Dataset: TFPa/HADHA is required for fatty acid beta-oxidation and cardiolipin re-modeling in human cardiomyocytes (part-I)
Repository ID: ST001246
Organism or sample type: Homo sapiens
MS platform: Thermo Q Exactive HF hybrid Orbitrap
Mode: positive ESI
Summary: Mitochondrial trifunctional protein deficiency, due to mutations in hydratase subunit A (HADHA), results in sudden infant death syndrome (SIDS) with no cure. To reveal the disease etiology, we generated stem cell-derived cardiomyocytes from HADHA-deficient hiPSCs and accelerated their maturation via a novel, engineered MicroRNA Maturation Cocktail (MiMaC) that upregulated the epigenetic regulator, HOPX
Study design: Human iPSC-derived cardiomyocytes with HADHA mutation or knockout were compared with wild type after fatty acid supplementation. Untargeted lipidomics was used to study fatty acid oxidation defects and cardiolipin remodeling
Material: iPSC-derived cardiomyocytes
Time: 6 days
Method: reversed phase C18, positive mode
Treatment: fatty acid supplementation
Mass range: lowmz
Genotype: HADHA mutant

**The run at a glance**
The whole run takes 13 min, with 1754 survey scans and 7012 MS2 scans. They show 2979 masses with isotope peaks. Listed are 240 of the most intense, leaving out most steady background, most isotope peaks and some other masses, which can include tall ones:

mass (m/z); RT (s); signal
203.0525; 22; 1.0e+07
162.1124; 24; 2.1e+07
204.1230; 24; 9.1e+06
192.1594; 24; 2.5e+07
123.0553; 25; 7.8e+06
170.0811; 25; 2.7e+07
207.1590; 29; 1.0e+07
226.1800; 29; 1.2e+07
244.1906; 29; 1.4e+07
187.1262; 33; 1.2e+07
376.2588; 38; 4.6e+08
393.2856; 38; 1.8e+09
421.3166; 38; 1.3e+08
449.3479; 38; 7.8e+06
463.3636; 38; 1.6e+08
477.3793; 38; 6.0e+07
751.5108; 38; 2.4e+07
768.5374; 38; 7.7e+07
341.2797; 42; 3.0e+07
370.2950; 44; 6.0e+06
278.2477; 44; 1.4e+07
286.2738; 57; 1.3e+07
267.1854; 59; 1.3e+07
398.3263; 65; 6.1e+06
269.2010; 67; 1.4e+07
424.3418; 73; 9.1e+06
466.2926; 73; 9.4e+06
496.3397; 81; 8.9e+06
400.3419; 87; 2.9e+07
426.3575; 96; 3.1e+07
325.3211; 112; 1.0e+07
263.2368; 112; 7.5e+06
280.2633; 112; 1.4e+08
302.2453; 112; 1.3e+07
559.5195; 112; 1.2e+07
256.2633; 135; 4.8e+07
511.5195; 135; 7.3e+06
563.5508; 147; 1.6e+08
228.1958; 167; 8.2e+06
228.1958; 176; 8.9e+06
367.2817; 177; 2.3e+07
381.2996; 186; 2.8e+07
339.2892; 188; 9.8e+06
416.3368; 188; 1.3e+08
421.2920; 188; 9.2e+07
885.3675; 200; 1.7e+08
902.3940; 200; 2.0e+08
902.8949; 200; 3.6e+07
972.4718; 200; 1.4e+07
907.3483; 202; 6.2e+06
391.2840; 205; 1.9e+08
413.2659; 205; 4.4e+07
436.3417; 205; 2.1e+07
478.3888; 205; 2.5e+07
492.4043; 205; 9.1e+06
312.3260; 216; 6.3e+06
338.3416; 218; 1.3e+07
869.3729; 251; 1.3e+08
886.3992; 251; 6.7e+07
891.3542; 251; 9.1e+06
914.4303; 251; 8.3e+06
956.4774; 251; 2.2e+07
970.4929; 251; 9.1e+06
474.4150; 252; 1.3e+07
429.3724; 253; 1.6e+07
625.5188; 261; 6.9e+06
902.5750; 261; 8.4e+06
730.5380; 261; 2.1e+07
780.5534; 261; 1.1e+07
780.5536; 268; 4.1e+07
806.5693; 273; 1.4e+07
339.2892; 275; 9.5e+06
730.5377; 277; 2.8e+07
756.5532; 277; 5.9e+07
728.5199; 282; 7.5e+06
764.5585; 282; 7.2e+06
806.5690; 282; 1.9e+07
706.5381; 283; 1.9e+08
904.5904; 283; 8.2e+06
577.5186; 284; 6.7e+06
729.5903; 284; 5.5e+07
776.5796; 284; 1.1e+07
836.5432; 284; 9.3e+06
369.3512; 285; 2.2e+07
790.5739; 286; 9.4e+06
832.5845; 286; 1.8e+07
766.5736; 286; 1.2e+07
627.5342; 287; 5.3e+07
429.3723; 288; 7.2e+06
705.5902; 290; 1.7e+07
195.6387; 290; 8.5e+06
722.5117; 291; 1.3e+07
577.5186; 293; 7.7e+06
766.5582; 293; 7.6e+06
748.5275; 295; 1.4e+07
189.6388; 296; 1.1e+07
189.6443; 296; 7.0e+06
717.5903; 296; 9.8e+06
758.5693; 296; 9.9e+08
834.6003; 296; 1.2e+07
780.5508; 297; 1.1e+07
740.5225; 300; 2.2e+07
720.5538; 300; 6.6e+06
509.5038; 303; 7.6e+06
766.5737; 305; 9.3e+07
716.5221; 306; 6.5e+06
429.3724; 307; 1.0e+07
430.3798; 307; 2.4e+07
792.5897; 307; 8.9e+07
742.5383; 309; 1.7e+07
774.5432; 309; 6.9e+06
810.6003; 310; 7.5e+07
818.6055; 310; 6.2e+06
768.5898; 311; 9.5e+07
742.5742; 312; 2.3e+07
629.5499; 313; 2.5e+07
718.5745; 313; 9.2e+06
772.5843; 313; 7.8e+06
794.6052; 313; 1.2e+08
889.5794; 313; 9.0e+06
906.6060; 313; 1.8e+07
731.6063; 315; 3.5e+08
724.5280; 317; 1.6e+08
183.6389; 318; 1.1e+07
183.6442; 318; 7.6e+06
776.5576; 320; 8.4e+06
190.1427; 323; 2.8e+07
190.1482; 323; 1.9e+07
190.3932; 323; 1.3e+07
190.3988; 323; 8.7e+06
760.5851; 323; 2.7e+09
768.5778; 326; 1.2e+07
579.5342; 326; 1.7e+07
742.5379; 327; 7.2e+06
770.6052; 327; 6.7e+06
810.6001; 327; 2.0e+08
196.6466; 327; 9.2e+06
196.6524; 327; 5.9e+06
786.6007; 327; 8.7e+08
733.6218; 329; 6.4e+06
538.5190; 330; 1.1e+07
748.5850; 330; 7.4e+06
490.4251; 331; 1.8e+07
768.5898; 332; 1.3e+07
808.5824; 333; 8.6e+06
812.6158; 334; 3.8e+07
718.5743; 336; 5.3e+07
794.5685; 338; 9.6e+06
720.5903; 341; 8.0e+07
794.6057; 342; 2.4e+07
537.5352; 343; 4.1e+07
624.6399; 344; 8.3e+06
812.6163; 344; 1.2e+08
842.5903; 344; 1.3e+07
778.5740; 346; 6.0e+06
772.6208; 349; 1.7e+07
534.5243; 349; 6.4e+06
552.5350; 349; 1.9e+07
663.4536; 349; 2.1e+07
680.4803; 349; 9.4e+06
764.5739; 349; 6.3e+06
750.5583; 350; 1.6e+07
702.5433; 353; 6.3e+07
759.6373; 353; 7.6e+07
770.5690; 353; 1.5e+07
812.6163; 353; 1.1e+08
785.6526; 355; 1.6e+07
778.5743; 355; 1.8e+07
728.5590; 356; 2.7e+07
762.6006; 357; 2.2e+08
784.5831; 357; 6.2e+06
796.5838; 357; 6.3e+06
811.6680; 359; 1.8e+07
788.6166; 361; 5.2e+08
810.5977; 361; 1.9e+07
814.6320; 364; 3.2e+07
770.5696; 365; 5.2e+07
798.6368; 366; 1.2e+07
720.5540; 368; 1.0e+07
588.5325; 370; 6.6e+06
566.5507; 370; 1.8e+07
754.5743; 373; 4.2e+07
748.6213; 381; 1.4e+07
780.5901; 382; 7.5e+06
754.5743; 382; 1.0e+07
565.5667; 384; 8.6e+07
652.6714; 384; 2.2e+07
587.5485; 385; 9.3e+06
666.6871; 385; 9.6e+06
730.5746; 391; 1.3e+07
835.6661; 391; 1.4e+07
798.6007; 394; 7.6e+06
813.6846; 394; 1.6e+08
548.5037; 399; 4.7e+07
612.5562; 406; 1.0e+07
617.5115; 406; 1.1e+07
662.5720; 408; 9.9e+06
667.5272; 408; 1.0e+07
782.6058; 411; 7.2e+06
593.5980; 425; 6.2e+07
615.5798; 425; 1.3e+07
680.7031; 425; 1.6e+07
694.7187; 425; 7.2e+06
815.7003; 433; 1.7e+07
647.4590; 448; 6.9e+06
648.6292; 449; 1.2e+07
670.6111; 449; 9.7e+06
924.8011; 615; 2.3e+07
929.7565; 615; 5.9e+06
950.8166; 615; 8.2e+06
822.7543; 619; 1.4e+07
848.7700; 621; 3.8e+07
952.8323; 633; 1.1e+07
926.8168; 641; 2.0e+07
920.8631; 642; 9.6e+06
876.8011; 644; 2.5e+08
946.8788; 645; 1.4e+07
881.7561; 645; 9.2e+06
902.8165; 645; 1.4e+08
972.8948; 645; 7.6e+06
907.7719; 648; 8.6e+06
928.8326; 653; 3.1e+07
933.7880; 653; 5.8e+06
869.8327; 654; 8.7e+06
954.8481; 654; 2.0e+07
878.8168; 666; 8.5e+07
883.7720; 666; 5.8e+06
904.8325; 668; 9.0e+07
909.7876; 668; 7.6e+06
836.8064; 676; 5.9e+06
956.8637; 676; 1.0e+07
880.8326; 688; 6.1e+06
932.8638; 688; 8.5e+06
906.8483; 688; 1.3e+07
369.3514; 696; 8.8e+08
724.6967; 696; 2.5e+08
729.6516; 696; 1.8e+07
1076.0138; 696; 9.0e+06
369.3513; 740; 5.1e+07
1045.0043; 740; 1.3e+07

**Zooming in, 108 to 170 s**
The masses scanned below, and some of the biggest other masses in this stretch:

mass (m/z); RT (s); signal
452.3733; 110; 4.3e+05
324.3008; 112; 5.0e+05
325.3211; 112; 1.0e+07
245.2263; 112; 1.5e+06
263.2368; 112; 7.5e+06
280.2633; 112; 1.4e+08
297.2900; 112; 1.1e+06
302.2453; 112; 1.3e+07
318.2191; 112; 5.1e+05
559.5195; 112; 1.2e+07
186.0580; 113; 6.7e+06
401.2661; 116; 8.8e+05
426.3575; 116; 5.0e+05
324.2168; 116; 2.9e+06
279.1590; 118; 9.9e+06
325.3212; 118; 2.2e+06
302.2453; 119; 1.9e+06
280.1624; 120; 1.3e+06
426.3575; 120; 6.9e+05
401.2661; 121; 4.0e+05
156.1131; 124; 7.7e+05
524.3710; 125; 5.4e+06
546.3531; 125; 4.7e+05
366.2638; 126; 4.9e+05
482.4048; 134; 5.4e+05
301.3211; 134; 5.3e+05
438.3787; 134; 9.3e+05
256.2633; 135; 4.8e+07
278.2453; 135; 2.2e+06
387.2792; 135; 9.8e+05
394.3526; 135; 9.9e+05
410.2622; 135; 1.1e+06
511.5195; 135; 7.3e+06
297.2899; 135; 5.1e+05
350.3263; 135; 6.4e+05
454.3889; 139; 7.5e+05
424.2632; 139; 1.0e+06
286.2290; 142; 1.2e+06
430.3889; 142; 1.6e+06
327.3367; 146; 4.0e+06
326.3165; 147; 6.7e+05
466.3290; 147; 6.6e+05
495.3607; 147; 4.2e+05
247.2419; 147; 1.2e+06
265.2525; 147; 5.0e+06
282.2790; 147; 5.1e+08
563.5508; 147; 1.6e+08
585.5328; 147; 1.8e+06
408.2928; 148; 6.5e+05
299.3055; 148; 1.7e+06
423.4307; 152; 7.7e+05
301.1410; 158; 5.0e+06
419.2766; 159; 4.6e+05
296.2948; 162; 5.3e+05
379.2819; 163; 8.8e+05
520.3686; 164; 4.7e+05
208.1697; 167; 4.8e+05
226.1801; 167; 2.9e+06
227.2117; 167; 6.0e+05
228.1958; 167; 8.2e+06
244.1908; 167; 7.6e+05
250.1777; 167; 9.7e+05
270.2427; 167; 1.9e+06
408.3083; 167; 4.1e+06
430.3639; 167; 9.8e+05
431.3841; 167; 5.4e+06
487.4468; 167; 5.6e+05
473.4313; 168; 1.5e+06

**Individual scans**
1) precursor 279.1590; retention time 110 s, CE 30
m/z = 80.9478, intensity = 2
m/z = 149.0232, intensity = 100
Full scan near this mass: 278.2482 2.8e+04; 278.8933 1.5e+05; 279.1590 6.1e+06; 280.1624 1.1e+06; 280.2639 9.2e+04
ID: Tentatively Dibutyl phthalate, CCCCOC(=O)c1ccccc1C(=O)OCCCC or a related isomer (C16H22O4, [M+H]+). Estimated probability 0.57.
Chance of each structure for C16H22O4 [M+H]+: Dibutyl phthalate, CCCCOC(=O)c1ccccc1C(=O)OCCCC: 44% | Diisobutyl phthalate, CC(C)COC(=O)c1ccccc1C(=O)OCC(C)C: 5% | Octyl hydrogen phthalate, CCCCCCCCOC(=O)c1ccccc1C(=O)O: 4% | something else: 47%

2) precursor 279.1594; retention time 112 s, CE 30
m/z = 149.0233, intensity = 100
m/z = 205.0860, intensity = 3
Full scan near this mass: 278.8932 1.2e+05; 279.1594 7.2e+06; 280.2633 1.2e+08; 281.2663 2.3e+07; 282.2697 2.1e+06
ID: C16H23O4+; most likely C16H22O4 as [M+H]+. No structure assigned. Estimated probability 0.77. Class: Benzene and substituted derivatives.
Chance of each structure for C16H22O4 [M+H]+: Dibutyl phthalate, CCCCOC(=O)c1ccccc1C(=O)OCCCC: 44% | Octyl hydrogen phthalate, CCCCCCCCOC(=O)c1ccccc1C(=O)O: 3% | Diisobutyl phthalate, CC(C)COC(=O)c1ccccc1C(=O)OCC(C)C: 3% | something else: 50%

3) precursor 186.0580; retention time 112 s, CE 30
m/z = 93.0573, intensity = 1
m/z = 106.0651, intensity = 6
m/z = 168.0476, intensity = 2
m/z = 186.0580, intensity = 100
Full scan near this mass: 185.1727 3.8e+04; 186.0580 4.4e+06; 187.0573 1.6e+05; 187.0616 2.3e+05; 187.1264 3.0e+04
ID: Tentative composition C8H12NO2S+. The call may need more than this one scan. Estimated probability 0.64.

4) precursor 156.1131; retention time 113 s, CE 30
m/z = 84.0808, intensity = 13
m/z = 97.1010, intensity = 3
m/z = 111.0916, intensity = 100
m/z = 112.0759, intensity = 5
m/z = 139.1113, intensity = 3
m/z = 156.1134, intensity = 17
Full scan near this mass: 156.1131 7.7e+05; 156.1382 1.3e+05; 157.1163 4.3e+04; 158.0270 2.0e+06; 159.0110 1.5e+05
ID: Fragments: 112.0759 C6H10NO+, 111.0916 C6H11N2+, 84.0808 C5H10N+. C7H14N3O+; most likely C7H13N3O as [M+H]+. No structure assigned. Estimated probability 0.70.

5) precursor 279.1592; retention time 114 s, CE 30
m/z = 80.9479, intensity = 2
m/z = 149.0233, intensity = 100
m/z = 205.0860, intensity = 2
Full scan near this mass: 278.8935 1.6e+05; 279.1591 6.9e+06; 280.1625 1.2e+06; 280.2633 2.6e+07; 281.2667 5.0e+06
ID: C16H23O4+; most likely C16H22O4 as [M+H]+. No structure assigned. Estimated probability 0.77.
Chance of each structure for C16H22O4 [M+H]+: Dibutyl phthalate, CCCCOC(=O)c1ccccc1C(=O)OCCCC: 38% | something else: 62%

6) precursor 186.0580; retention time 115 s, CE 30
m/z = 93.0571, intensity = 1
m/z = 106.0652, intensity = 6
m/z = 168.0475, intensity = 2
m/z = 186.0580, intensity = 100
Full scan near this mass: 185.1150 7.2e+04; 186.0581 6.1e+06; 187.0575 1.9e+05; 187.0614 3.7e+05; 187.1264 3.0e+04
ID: Tentative composition C8H12NO2S+. The call may need more than this one scan. Estimated probability 0.73.

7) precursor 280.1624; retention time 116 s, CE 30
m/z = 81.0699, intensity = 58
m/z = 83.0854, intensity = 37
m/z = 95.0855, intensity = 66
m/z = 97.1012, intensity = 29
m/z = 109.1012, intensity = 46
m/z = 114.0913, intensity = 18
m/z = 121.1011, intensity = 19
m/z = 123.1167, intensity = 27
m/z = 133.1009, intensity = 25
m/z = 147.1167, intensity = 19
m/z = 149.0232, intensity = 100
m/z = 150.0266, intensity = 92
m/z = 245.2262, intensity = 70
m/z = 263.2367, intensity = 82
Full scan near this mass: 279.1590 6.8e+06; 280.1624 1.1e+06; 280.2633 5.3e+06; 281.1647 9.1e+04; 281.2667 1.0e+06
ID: C16H23O4+; most likely C16H22O4 as [M+H]+. No structure assigned. The selected precursor is its M+1 isotope peak. Estimated probability 0.72. The spectrum may be mixed.

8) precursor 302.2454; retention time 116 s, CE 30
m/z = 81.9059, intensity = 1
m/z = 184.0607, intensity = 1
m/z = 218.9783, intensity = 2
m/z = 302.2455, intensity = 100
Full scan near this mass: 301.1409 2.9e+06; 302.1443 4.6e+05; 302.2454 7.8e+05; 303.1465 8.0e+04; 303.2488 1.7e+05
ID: Ion formula C18H33NNaO+; adduct and structure open. Another ion of the same compound would help confirm this.

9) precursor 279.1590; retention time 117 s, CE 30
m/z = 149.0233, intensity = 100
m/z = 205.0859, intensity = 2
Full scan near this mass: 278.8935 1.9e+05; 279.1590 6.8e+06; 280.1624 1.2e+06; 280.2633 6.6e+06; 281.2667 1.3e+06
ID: Tentatively Dibutyl phthalate, CCCCOC(=O)c1ccccc1C(=O)OCCCC or a related isomer (C16H22O4, [M+H]+). Estimated probability 0.53.
Chance of each structure for C16H22O4 [M+H]+: Dibutyl phthalate, CCCCOC(=O)c1ccccc1C(=O)OCCCC: 44% | Diisobutyl phthalate, CC(C)COC(=O)c1ccccc1C(=O)OCC(C)C: 4% | Octyl hydrogen phthalate, CCCCCCCCOC(=O)c1ccccc1C(=O)O: 4% | Butyl isobutyl phthalate, CCCCOC(=O)c1ccccc1C(=O)OCC(C)C: 3% | something else: 45%

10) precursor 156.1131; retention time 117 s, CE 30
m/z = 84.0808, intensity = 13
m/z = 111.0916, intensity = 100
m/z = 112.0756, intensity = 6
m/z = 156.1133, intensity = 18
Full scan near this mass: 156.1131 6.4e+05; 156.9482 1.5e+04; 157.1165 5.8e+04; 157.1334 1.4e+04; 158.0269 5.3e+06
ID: Assigned ions: 112.0756 C6H10NO+, 111.0916 C6H11N2+, 84.0808 C5H10N+. C7H14N3O+; most likely C7H13N3O as [M+H]+. No structure assigned. Estimated probability 0.71. Class: Carboxylic acids and derivatives.

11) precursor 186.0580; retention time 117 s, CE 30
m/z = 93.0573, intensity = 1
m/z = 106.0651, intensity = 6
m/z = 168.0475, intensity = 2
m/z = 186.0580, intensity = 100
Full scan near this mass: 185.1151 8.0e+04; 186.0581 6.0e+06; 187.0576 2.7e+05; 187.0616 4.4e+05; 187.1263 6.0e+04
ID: Tentative composition C8H12NO2S+. The call may need more than this one scan. Estimated probability 0.73.

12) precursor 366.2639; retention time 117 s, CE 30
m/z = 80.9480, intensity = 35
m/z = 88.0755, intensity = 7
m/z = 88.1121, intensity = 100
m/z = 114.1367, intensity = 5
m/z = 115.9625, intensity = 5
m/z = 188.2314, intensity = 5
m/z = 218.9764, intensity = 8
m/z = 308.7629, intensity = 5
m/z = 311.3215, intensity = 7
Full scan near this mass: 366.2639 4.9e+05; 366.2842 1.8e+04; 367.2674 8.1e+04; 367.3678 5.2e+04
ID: Tentative composition C21H36NO4+. This scan alone may not settle the call. Estimated probability 0.89.

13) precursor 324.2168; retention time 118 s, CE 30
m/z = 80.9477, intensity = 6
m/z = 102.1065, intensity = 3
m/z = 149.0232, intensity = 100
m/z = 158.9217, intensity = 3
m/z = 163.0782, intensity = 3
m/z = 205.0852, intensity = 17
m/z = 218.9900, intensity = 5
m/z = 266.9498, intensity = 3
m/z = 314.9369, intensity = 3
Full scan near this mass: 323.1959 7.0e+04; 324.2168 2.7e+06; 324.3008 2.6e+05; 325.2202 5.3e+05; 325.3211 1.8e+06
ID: C18H30NO4+; most likely C18H26O4 as [M+NH4]+. No structure assigned. Estimated probability 0.90. Class: Benzene and substituted derivatives. This scan alone may not settle the call.

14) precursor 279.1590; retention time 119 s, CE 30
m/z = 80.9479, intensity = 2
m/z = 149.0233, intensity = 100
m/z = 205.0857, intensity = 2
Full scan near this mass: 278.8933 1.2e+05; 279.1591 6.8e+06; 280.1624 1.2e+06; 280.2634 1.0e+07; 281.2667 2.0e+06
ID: Tentatively Dibutyl phthalate, CCCCOC(=O)c1ccccc1C(=O)OCCCC or a related isomer (C16H22O4, [M+H]+). Estimated probability 0.57.
Chance of each structure for C16H22O4 [M+H]+: Dibutyl phthalate, CCCCOC(=O)c1ccccc1C(=O)OCCCC: 44% | Diisobutyl phthalate, CC(C)COC(=O)c1ccccc1C(=O)OCC(C)C: 4% | Octyl hydrogen phthalate, CCCCCCCCOC(=O)c1ccccc1C(=O)O: 4% | something else: 48%

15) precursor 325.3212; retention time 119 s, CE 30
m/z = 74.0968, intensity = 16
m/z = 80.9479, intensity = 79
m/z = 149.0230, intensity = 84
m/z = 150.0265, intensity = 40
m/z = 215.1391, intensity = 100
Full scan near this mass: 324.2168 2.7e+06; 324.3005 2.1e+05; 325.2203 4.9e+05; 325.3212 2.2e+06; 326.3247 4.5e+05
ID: Fragments with one fitting formula: 74.0968 C4H12N+.

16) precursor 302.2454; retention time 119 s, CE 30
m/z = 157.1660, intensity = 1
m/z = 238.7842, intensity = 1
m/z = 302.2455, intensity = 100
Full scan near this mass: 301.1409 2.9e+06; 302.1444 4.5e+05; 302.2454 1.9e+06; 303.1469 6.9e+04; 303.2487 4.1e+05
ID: Ion formula C18H33NNaO+; adduct and structure open. Another ion of the same compound would help confirm this.

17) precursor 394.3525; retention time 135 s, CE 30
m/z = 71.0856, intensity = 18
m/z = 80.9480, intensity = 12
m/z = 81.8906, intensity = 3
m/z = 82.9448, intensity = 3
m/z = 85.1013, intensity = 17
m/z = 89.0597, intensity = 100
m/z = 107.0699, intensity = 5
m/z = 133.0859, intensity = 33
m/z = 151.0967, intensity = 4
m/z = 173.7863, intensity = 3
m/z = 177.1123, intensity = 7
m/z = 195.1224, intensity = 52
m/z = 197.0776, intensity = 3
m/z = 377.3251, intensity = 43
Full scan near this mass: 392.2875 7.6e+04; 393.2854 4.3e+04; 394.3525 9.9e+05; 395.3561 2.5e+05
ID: Peaks explained: 377.3251 C21H45O5+, 195.1224 C8H19O5+, 85.1013 C6H13+, 71.0856 C5H11+. C21H48NO5+; most likely C21H44O5 as [M+NH4]+. No structure assigned. Estimated probability 0.96. Class: Organooxygen compounds.

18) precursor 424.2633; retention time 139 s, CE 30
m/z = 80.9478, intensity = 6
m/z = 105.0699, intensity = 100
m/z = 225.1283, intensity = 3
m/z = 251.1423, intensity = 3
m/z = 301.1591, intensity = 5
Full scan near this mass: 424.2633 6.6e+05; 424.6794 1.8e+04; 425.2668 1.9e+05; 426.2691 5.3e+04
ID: Assigned ions: 301.1591 C22H21O+, 105.0699 C8H9+. Ion formula C30H34NO+; adduct and structure open. Estimated probability 1.00.
Chance of each structure for C30H30O [M+NH4]+: 2,4,5-tris(1-phenylethyl)phenol, CC(c1ccccc1)c1cc(C(C)c2ccccc2)c(C(C)c2ccccc2)cc1O: 23% | 2,3,6-tris(1-phenylethyl)phenol, CC(c1ccccc1)c1ccc(C(C)c2ccccc2)c(C(C)c2ccccc2)c1O: 14% | 2,4,6-tris(1-phenylethyl)phenol, CC(c1ccccc1)c1cc(C(C)c2ccccc2)c(O)c(C(C)c2ccccc2)c1: 8% | 2,3,5-tris(1-phenylethyl)phenol, CC(c1ccccc1)c1cc(O)c(C(C)c2ccccc2)c(C(C)c2ccccc2)c1: 5% | 3,4,5-tris(1-phenylethyl)phenol, CC(c1ccccc1)c1cc(O)cc(C(C)c2ccccc2)c1C(C)c1ccccc1: 4% | something else: 46%

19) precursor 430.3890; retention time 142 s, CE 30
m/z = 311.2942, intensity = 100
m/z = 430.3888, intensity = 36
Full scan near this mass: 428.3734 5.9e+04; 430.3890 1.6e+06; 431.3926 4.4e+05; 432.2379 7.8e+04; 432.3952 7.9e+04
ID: Ion formula C25H52NO4+; adduct and structure open. Estimated probability 0.90.

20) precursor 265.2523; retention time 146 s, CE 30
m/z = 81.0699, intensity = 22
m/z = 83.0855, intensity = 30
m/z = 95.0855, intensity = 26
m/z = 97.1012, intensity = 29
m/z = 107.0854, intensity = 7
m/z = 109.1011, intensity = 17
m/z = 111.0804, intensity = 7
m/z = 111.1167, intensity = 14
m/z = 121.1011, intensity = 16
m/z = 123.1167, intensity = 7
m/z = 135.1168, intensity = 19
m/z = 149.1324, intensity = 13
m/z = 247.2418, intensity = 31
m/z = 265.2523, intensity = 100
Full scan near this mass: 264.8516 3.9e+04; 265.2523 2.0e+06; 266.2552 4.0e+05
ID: Assigned ions: 247.2418 C18H31+, 97.1012 C7H13+, 83.0855 C6H11+. Ion formula C18H33O+; adduct and structure open. Possibly formed in the source. Estimated probability 1.00.

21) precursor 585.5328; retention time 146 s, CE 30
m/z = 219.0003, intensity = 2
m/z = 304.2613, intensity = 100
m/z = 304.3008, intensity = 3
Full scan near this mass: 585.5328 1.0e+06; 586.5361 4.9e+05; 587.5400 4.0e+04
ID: Ion formula C36H70N2NaO2+; adduct and structure open. Another ion of the same compound would help confirm this. Estimated probability 0.98.

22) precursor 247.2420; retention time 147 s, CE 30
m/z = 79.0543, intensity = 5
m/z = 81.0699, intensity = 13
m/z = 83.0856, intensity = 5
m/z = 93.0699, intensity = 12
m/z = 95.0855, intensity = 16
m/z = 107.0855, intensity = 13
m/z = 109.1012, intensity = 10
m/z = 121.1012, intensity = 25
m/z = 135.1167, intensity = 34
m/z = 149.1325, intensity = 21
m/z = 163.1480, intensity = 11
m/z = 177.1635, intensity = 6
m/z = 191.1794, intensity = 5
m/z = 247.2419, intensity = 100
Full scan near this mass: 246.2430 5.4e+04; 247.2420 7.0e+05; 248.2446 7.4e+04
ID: Elutes with scan 20, and the two masses fit one molecule, C18H32O, as [M+H]+ there and [M+H-H2O]+ here. That would make the ion C18H31+.

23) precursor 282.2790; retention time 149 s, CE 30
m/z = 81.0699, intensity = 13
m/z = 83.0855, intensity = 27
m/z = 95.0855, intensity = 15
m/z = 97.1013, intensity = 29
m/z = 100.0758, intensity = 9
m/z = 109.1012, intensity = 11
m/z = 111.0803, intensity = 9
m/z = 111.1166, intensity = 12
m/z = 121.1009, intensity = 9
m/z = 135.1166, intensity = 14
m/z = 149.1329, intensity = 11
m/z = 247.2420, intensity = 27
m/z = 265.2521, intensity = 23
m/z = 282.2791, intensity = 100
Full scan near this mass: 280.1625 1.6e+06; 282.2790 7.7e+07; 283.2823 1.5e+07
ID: Elutes with scan 20, and together they fit one molecule, C18H32O, as [M+H]+ there and [M+NH4]+ here. That would make the ion C18H36NO+.

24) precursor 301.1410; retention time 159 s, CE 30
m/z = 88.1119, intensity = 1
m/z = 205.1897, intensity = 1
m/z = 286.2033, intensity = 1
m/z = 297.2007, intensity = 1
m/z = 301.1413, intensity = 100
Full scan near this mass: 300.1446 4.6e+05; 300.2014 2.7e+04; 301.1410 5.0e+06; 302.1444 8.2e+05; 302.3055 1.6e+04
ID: Ion formula C16H22NaO4+; adduct and structure open. Another ion of the same compound would help confirm this.

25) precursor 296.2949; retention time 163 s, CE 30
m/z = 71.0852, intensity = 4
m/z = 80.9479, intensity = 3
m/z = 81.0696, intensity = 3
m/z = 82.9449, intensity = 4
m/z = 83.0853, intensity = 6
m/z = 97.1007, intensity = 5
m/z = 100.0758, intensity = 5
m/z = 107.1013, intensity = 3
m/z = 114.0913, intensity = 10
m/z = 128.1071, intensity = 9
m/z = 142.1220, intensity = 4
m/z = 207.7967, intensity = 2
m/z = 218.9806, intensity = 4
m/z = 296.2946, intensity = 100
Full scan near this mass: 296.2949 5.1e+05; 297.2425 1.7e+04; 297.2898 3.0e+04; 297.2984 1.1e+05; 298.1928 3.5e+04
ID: Fragment formulas: 128.1071 C7H14NO+, 114.0913 C6H12NO+, 100.0758 C5H10NO+, 83.0853 C6H11+. Ion formula C19H38NO+; adduct and structure open. Estimated probability 0.99.

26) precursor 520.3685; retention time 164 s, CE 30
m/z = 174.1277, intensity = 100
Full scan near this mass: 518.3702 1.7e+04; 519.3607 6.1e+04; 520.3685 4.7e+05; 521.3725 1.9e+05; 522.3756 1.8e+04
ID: Tentative composition C36H46N3+. This scan alone may not settle the call. Estimated probability 0.70.

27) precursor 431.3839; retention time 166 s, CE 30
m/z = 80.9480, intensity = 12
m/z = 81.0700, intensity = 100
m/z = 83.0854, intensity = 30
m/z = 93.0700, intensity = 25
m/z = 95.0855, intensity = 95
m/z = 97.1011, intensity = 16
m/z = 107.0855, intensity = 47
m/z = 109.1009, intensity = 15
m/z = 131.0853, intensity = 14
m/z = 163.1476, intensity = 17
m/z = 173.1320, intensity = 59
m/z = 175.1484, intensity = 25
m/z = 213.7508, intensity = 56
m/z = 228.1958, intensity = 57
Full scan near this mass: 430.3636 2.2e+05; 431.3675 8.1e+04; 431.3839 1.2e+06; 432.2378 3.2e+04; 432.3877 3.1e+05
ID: Formula candidates: C24H51N2O4+ 0.74. If C24H51N2O4+: assigned ions: 228.1958 C13H26NO2+, 173.1320 C13H17+, 107.0855 C8H11+, 95.0855 C7H11+, 83.0854 C6H11+, 81.0700 C6H9+.

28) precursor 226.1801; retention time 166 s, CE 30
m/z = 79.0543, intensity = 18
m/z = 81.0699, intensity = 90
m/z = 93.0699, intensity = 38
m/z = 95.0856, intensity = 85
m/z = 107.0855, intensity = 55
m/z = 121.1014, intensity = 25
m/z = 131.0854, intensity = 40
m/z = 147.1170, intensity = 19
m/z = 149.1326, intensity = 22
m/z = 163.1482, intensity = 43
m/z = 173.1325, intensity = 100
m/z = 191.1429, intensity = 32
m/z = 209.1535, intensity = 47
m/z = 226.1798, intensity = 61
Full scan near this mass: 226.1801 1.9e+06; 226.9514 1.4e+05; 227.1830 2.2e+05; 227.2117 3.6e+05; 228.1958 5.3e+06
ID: Assigned ions: 173.1325 C13H17+, 107.0855 C8H11+, 95.0856 C7H11+, 81.0699 C6H9+. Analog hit: Brassylic acid | O=C(O)CCCCCCCCCCCC(=O)O | [M+H-H2O]+ | delta -0.9840 | +HN -O. Ion formula C13H24NO2+. Suggests O replaced by NH (such as acid to amide). The scaffold is a hypothesis.

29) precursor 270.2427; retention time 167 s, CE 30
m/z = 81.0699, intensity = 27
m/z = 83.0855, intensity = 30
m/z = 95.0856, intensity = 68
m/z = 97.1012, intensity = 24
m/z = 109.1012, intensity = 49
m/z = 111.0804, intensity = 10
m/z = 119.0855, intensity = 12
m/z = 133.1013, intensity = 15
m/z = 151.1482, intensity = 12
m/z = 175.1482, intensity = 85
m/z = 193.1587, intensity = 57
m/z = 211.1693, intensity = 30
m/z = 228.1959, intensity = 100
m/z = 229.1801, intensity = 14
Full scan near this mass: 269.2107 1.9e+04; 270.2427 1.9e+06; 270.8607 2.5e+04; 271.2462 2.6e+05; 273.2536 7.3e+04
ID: Peaks explained: 228.1959 C13H26NO2+, 193.1587 C13H21O+, 175.1482 C13H19+, 95.0856 C7H11+. Ion formula C16H32NO2+; adduct and structure open. Estimated probability 0.99.

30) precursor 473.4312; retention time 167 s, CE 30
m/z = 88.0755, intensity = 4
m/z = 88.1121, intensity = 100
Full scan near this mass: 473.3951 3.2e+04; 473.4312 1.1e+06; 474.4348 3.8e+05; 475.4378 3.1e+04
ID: Formula candidates: C27H57N2O4+ 0.86. Fragments with one fitting formula: 88.1121 C5H14N+.

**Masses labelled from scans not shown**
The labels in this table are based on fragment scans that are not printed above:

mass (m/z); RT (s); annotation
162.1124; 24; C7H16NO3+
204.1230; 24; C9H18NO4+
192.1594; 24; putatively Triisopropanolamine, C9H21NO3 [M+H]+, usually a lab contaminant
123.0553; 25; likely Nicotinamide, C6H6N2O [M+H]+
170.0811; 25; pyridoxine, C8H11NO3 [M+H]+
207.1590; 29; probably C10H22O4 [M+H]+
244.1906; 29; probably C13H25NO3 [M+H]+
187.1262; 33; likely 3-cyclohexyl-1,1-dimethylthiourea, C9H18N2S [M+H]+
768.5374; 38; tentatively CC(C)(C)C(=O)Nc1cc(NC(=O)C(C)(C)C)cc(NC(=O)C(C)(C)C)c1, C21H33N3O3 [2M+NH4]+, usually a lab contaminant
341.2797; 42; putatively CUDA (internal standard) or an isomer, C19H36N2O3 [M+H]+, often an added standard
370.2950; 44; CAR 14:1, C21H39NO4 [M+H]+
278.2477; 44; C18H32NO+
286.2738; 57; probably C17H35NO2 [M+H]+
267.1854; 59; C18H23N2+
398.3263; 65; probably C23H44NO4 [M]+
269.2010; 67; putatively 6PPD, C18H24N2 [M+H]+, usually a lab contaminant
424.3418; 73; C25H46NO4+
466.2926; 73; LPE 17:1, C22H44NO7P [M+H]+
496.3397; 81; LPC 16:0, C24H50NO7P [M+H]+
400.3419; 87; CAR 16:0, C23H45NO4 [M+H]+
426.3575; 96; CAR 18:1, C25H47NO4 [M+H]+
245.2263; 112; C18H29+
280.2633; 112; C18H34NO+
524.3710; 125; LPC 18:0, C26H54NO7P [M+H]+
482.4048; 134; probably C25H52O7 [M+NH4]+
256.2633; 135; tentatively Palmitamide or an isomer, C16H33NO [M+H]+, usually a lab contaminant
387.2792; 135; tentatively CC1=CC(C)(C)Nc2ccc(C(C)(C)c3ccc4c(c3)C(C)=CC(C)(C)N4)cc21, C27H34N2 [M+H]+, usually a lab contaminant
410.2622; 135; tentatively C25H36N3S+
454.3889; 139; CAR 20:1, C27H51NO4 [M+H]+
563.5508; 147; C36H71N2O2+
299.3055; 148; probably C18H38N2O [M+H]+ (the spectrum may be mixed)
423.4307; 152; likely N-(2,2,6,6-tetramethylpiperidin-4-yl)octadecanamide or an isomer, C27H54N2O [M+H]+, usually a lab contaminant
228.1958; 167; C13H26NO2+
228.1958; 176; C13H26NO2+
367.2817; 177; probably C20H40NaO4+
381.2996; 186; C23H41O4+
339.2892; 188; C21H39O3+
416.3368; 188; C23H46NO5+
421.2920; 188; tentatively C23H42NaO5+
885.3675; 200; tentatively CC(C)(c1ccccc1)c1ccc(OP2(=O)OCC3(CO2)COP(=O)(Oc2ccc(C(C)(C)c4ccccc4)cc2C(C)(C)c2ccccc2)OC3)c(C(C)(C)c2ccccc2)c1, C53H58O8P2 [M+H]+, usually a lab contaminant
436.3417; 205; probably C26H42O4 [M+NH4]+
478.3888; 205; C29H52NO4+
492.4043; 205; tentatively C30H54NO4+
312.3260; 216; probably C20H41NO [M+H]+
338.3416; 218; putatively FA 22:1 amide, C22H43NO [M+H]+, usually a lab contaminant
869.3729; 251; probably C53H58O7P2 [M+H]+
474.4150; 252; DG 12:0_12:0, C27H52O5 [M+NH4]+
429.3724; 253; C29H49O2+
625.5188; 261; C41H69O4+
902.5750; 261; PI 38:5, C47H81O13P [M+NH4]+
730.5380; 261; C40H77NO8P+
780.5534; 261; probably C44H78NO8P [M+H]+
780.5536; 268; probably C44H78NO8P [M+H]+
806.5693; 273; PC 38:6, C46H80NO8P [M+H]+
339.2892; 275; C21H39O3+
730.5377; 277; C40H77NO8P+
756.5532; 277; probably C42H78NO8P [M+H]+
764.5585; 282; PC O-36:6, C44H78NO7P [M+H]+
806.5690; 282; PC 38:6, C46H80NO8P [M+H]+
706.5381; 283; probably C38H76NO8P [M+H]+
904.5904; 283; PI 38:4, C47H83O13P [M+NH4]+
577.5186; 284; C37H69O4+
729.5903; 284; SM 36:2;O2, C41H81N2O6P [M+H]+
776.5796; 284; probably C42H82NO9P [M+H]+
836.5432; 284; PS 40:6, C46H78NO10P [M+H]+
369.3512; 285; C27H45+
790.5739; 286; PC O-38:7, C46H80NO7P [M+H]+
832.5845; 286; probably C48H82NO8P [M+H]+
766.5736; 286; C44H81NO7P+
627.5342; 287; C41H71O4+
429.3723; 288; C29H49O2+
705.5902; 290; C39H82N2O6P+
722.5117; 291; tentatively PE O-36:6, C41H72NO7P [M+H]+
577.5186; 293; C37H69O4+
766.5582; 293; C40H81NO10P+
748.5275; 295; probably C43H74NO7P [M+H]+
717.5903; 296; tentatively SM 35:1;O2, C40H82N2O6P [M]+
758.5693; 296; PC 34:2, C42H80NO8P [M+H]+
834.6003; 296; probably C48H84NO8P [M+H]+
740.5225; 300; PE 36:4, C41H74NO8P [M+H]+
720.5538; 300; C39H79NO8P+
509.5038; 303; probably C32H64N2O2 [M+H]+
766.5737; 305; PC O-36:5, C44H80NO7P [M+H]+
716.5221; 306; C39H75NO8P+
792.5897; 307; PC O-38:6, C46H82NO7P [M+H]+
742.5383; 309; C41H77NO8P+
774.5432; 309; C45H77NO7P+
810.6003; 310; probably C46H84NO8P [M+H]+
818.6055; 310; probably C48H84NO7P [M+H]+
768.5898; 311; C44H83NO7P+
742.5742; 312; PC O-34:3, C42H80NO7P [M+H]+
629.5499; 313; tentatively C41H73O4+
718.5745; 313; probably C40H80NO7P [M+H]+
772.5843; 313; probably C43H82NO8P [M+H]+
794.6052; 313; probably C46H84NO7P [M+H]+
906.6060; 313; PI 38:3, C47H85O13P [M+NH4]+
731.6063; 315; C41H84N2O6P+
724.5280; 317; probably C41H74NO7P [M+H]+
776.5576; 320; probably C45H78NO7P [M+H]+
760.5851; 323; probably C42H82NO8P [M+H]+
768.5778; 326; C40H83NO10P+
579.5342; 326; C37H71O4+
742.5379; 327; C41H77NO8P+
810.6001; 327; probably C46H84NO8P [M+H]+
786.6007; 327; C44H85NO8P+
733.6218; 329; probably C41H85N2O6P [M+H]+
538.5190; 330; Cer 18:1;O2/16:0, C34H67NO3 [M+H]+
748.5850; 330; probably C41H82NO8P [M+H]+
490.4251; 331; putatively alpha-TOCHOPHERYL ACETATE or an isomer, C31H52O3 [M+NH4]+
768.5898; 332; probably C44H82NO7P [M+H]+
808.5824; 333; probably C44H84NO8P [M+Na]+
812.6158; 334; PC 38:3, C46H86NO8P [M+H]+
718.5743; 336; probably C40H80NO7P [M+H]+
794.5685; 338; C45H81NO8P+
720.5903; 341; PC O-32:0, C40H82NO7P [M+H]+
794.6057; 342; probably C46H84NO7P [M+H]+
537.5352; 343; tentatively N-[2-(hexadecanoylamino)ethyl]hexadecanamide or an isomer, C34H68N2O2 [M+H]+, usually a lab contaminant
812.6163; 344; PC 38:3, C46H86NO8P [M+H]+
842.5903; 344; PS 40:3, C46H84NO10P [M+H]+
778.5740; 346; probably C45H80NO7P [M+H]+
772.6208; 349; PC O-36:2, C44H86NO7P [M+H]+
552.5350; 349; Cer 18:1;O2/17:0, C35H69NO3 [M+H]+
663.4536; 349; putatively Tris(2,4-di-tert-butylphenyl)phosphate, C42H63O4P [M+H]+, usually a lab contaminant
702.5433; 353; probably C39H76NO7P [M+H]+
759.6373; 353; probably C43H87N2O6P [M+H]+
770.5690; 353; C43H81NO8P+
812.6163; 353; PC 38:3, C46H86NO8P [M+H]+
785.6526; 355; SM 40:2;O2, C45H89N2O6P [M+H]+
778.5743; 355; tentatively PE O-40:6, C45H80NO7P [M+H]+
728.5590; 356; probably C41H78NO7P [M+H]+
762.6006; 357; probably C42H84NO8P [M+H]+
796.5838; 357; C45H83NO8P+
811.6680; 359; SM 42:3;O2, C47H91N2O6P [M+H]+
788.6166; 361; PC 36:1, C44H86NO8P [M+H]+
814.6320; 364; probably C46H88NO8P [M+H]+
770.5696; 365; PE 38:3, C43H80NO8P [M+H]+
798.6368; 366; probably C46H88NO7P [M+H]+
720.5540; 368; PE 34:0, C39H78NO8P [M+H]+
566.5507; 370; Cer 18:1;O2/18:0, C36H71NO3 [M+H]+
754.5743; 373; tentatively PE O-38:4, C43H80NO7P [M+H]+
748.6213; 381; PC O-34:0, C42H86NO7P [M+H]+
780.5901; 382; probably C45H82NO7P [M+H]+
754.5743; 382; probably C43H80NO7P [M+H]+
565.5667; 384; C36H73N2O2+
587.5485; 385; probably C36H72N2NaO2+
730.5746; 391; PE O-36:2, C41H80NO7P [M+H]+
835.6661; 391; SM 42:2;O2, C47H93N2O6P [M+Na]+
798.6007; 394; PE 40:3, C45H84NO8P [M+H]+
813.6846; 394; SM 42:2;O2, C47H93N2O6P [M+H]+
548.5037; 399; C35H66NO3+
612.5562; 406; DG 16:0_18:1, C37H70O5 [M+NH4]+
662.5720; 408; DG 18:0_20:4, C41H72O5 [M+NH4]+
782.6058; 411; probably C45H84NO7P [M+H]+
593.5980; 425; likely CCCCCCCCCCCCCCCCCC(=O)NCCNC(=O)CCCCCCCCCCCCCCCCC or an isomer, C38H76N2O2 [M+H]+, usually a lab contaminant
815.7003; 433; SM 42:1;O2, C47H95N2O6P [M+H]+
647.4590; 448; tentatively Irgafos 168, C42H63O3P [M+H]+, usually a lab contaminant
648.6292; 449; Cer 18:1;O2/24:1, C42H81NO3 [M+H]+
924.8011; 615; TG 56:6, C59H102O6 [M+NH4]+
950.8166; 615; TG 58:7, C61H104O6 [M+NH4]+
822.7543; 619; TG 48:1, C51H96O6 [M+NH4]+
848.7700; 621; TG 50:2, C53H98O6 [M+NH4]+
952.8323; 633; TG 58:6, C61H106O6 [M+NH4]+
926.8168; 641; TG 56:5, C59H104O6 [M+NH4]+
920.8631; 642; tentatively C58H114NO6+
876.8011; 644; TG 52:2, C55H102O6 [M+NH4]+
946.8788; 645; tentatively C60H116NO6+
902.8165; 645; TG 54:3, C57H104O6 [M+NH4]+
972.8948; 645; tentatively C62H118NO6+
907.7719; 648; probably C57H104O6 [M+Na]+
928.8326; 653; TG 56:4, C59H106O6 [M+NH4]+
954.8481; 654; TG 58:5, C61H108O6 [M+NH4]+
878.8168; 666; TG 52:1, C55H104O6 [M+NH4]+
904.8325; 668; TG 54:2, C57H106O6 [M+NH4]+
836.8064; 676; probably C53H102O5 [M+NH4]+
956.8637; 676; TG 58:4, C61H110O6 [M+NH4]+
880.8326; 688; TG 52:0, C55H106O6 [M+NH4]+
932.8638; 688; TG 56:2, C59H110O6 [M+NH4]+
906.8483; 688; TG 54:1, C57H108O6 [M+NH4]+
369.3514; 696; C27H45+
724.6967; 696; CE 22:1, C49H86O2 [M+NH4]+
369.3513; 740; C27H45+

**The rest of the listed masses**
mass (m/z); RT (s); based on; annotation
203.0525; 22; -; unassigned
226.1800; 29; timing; probably [M+H-H2O]+ of the molecule that gives 244.1906 (C13H25NO3)
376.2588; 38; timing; probably [M+H]+ of the molecule that gives 768.5374 (C21H33N3O3), usually a lab contaminant
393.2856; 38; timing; probably [M+NH4]+ of the molecule that gives 768.5374 (C21H33N3O3), usually a lab contaminant
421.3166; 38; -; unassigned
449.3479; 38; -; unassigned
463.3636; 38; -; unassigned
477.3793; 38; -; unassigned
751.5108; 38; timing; probably [2M+H]+ of the molecule that gives 768.5374 (C21H33N3O3), usually a lab contaminant
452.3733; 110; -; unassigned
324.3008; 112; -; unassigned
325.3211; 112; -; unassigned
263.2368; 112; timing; probably [M+H-NH3]+ of the molecule that gives 280.2633 (C18H33NO)
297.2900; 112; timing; probably [M+NH4]+ of the molecule that gives 280.2633 (C18H33NO)
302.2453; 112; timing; probably [M+Na]+ of the molecule that gives 280.2633 (C18H33NO)
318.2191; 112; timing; probably [M+K]+ of the molecule that gives 280.2633 (C18H33NO)
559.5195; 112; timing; probably [2M+H]+ of the molecule that gives 280.2633 (C18H33NO)
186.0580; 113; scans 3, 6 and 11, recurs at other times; tentatively C8H12NO2S+ (perhaps background, or a peak's tail)
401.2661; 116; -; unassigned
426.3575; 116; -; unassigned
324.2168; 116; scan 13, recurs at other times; probably C18H26O4 [M+NH4]+ (perhaps background, or a peak's tail)
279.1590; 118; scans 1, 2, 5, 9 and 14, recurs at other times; tentatively Dibutyl phthalate or an isomer, C16H22O4 [M+H]+, usually a lab contaminant (perhaps background, or a peak's tail)
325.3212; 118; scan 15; unassigned
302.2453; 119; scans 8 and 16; probably C18H33NNaO+
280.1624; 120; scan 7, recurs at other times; perhaps an isotope peak of C16H23O4+ (perhaps background, or a peak's tail)
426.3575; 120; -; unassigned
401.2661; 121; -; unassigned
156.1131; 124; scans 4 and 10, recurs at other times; probably C7H13N3O [M+H]+ (perhaps background, or a peak's tail)
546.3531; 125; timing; probably [M+Na]+ of the molecule that gives 524.3710 (LPC 18:0)
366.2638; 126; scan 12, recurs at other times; tentatively C21H36NO4+ (perhaps background, or a peak's tail)
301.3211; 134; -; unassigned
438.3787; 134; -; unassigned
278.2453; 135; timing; probably [M+Na]+ of the molecule that gives 256.2633 (tentatively Palmitamide or an isomer), usually a lab contaminant
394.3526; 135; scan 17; probably C21H44O5 [M+NH4]+
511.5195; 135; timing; probably [2M+H]+ of the molecule that gives 256.2633 (tentatively Palmitamide or an isomer), usually a lab contaminant
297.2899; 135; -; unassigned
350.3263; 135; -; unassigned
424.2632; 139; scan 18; C30H34NO+
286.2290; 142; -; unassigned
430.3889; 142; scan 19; C25H52NO4+
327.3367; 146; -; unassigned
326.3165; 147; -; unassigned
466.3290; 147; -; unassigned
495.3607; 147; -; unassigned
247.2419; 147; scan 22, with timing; probably [M+H-H2O]+ of the molecule that gives 265.2525 (C18H32O)
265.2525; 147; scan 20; C18H33O+, which with 247.2419 fits [M+H]+ of C18H32O
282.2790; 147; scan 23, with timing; probably [M+H-NH3]+ of the molecule that gives 299.3055 (C18H38N2O)
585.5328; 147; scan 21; probably C36H70N2NaO2+
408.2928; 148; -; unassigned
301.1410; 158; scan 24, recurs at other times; probably C16H22NaO4+ (perhaps background, or a peak's tail)
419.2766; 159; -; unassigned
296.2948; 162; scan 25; C19H38NO+
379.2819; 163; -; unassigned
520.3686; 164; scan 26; tentatively C36H46N3+
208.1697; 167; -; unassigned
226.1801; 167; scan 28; C13H24NO2+
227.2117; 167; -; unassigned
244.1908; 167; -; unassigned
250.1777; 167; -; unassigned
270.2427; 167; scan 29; C16H32NO2+
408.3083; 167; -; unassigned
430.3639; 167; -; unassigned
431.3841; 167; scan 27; unassigned
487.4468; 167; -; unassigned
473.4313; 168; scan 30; unassigned
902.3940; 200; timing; probably [M+NH4]+ of the molecule that gives 885.3675 (C53H58O8P2), usually a lab contaminant
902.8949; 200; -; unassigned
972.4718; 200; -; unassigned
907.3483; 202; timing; probably [M+Na]+ of the molecule that gives 885.3675 (C53H58O8P2), usually a lab contaminant
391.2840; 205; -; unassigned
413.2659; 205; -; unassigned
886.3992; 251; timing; probably [M+NH4]+ of the molecule that gives 869.3729 (C53H58O7P2)
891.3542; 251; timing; probably [M+Na]+ of the molecule that gives 869.3729 (C53H58O7P2)
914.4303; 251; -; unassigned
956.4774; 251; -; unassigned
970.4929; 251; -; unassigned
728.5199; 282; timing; probably [M+Na]+ of the molecule that gives 706.5381 (C38H76NO8P)
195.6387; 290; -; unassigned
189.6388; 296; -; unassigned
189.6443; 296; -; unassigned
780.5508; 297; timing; probably [M+Na]+ of the molecule that gives 758.5693 (PC 34:2)
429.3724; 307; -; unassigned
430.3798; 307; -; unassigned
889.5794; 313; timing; probably [M+H]+ of the molecule that gives 906.6060 (PI 38:3)
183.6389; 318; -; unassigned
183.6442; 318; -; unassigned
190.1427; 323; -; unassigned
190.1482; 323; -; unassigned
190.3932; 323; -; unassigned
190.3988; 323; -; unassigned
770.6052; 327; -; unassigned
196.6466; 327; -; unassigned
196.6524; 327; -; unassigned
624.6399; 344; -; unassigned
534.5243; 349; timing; probably [M+H-H2O]+ of the molecule that gives 552.5350 (Cer 18:1;O2/17:0)
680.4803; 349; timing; probably [M+NH4]+ of the molecule that gives 663.4536 (putatively Tris(2,4-di-tert-butylphenyl)phosphate), usually a lab contaminant
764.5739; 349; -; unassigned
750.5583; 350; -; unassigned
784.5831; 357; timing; probably [M+Na]+ of the molecule that gives 762.6006 (C42H84NO8P)
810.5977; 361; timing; probably [M+Na]+ of the molecule that gives 788.6166 (PC 36:1)
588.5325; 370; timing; probably [M+Na]+ of the molecule that gives 566.5507 (Cer 18:1;O2/18:0)
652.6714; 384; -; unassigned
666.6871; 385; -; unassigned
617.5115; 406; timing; probably [M+Na]+ of the molecule that gives 612.5562 (DG 16:0_18:1)
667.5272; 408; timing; probably [M+Na]+ of the molecule that gives 662.5720 (DG 18:0_20:4)
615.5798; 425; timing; probably [M+Na]+ of the molecule that gives 593.5980 (C38H76N2O2), usually a lab contaminant
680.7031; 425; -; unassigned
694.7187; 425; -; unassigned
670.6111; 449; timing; probably [M+Na]+ of the molecule that gives 648.6292 (Cer 18:1;O2/24:1)
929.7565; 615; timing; probably [M+Na]+ of the molecule that gives 924.8011 (TG 56:6)
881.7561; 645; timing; probably [M+Na]+ of the molecule that gives 876.8011 (TG 52:2)
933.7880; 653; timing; probably [M+Na]+ of the molecule that gives 928.8326 (TG 56:4)
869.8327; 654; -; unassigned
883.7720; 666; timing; probably [M+Na]+ of the molecule that gives 878.8168 (TG 52:1)
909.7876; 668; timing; probably [M+Na]+ of the molecule that gives 904.8325 (TG 54:2)
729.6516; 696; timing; probably [M+Na]+ of the molecule that gives 724.6967 (CE 22:1)
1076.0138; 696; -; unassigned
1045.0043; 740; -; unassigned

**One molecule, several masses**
- At 29 s, 2 masses probably come from one molecule, C13H25NO3: 244.1906 [M+H]+ and 226.1800 [M+H-H2O]+.
- At 38 s, 4 masses probably come from one molecule, tentatively CC(C)(C)C(=O)Nc1cc(NC(=O)C(C)(C)C)cc(NC(=O)C(C)(C)C)c1 (C21H33N3O3), usually a lab contaminant: 768.5374 [2M+NH4]+, 376.2588 [M+H]+, 393.2856 [M+NH4]+ and 751.5108 [2M+H]+.
- At 112 s, 6 masses probably come from one molecule, C18H33NO: 280.2633 [M+H]+, 302.2453 [M+Na]+, 297.2900 [M+NH4]+, 318.2191 [M+K]+, 559.5195 [2M+H]+ and 263.2368 [M+H-NH3]+.
- At 125 s, 2 masses probably come from one molecule, LPC 18:0 (C26H54NO7P): 524.3710 [M+H]+ and 546.3531 [M+Na]+.
- At 135 s, 3 masses probably come from one molecule, tentatively Palmitamide or an isomer (C16H33NO), usually a lab contaminant: 256.2633 [M+H]+, 278.2453 [M+Na]+ and 511.5195 [2M+H]+.
- At 147 s, 2 masses probably come from one molecule, C18H32O: 265.2525 [M+H]+ and 247.2419 [M+H-H2O]+.
- At 148 s, 2 masses probably come from one molecule, C18H38N2O: 299.3055 [M+H]+ and 282.2790 [M+H-NH3]+.
- At 200 s, 3 masses probably come from one molecule, tentatively CC(C)(c1ccccc1)c1ccc(OP2(=O)OCC3(CO2)COP(=O)(Oc2ccc(C(C)(C)c4ccccc4)cc2C(C)(C)c2ccccc2)OC3)c(C(C)(C)c2ccccc2)c1 (C53H58O8P2), usually a lab contaminant: 885.3675 [M+H]+, 907.3483 [M+Na]+ and 902.3940 [M+NH4]+.
- At 251 s, 3 masses probably come from one molecule, C53H58O7P2: 869.3729 [M+H]+, 891.3542 [M+Na]+ and 886.3992 [M+NH4]+.
- At 283 s, 2 masses probably come from one molecule, C38H76NO8P: 706.5381 [M+H]+ and 728.5199 [M+Na]+.
- At 296 s, 2 masses probably come from one molecule, PC 34:2 (C42H80NO8P): 758.5693 [M+H]+ and 780.5508 [M+Na]+.
- At 313 s, 2 masses probably come from one molecule, PI 38:3 (C47H85O13P): 906.6060 [M+NH4]+ and 889.5794 [M+H]+.
- At 349 s, 2 masses probably come from one molecule, putatively Tris(2,4-di-tert-butylphenyl)phosphate (C42H63O4P), usually a lab contaminant: 663.4536 [M+H]+ and 680.4803 [M+NH4]+.
- At 349 s, 2 masses probably come from one molecule, Cer 18:1;O2/17:0 (C35H69NO3): 552.5350 [M+H]+ and 534.5243 [M+H-H2O]+.
- At 357 s, 2 masses probably come from one molecule, C42H84NO8P: 762.6006 [M+H]+ and 784.5831 [M+Na]+.
- At 361 s, 2 masses probably come from one molecule, PC 36:1 (C44H86NO8P): 788.6166 [M+H]+ and 810.5977 [M+Na]+.
- At 370 s, 2 masses probably come from one molecule, Cer 18:1;O2/18:0 (C36H71NO3): 566.5507 [M+H]+ and 588.5325 [M+Na]+.
- At 406 s, 2 masses probably come from one molecule, DG 16:0_18:1 (C37H70O5): 612.5562 [M+NH4]+ and 617.5115 [M+Na]+.
- At 408 s, 2 masses probably come from one molecule, DG 18:0_20:4 (C41H72O5): 662.5720 [M+NH4]+ and 667.5272 [M+Na]+.
- At 425 s, 2 masses probably come from one molecule, likely CCCCCCCCCCCCCCCCCC(=O)NCCNC(=O)CCCCCCCCCCCCCCCCC or an isomer (C38H76N2O2), usually a lab contaminant: 593.5980 [M+H]+ and 615.5798 [M+Na]+.
- At 449 s, 2 masses probably come from one molecule, Cer 18:1;O2/24:1 (C42H81NO3): 648.6292 [M+H]+ and 670.6111 [M+Na]+.
- At 615 s, 2 masses probably come from one molecule, TG 56:6 (C59H102O6): 924.8011 [M+NH4]+ and 929.7565 [M+Na]+.
- At 644 s, 2 masses probably come from one molecule, TG 52:2 (C55H102O6): 876.8011 [M+NH4]+ and 881.7561 [M+Na]+.
- At 653 s, 2 masses probably come from one molecule, TG 56:4 (C59H106O6): 928.8326 [M+NH4]+ and 933.7880 [M+Na]+.
- At 666 s, 2 masses probably come from one molecule, TG 52:1 (C55H104O6): 878.8168 [M+NH4]+ and 883.7720 [M+Na]+.
- At 668 s, 2 masses probably come from one molecule, TG 54:2 (C57H106O6): 904.8325 [M+NH4]+ and 909.7876 [M+Na]+.
- At 696 s, 2 masses probably come from one molecule, CE 22:1 (C49H86O2): 724.6967 [M+NH4]+ and 729.6516 [M+Na]+.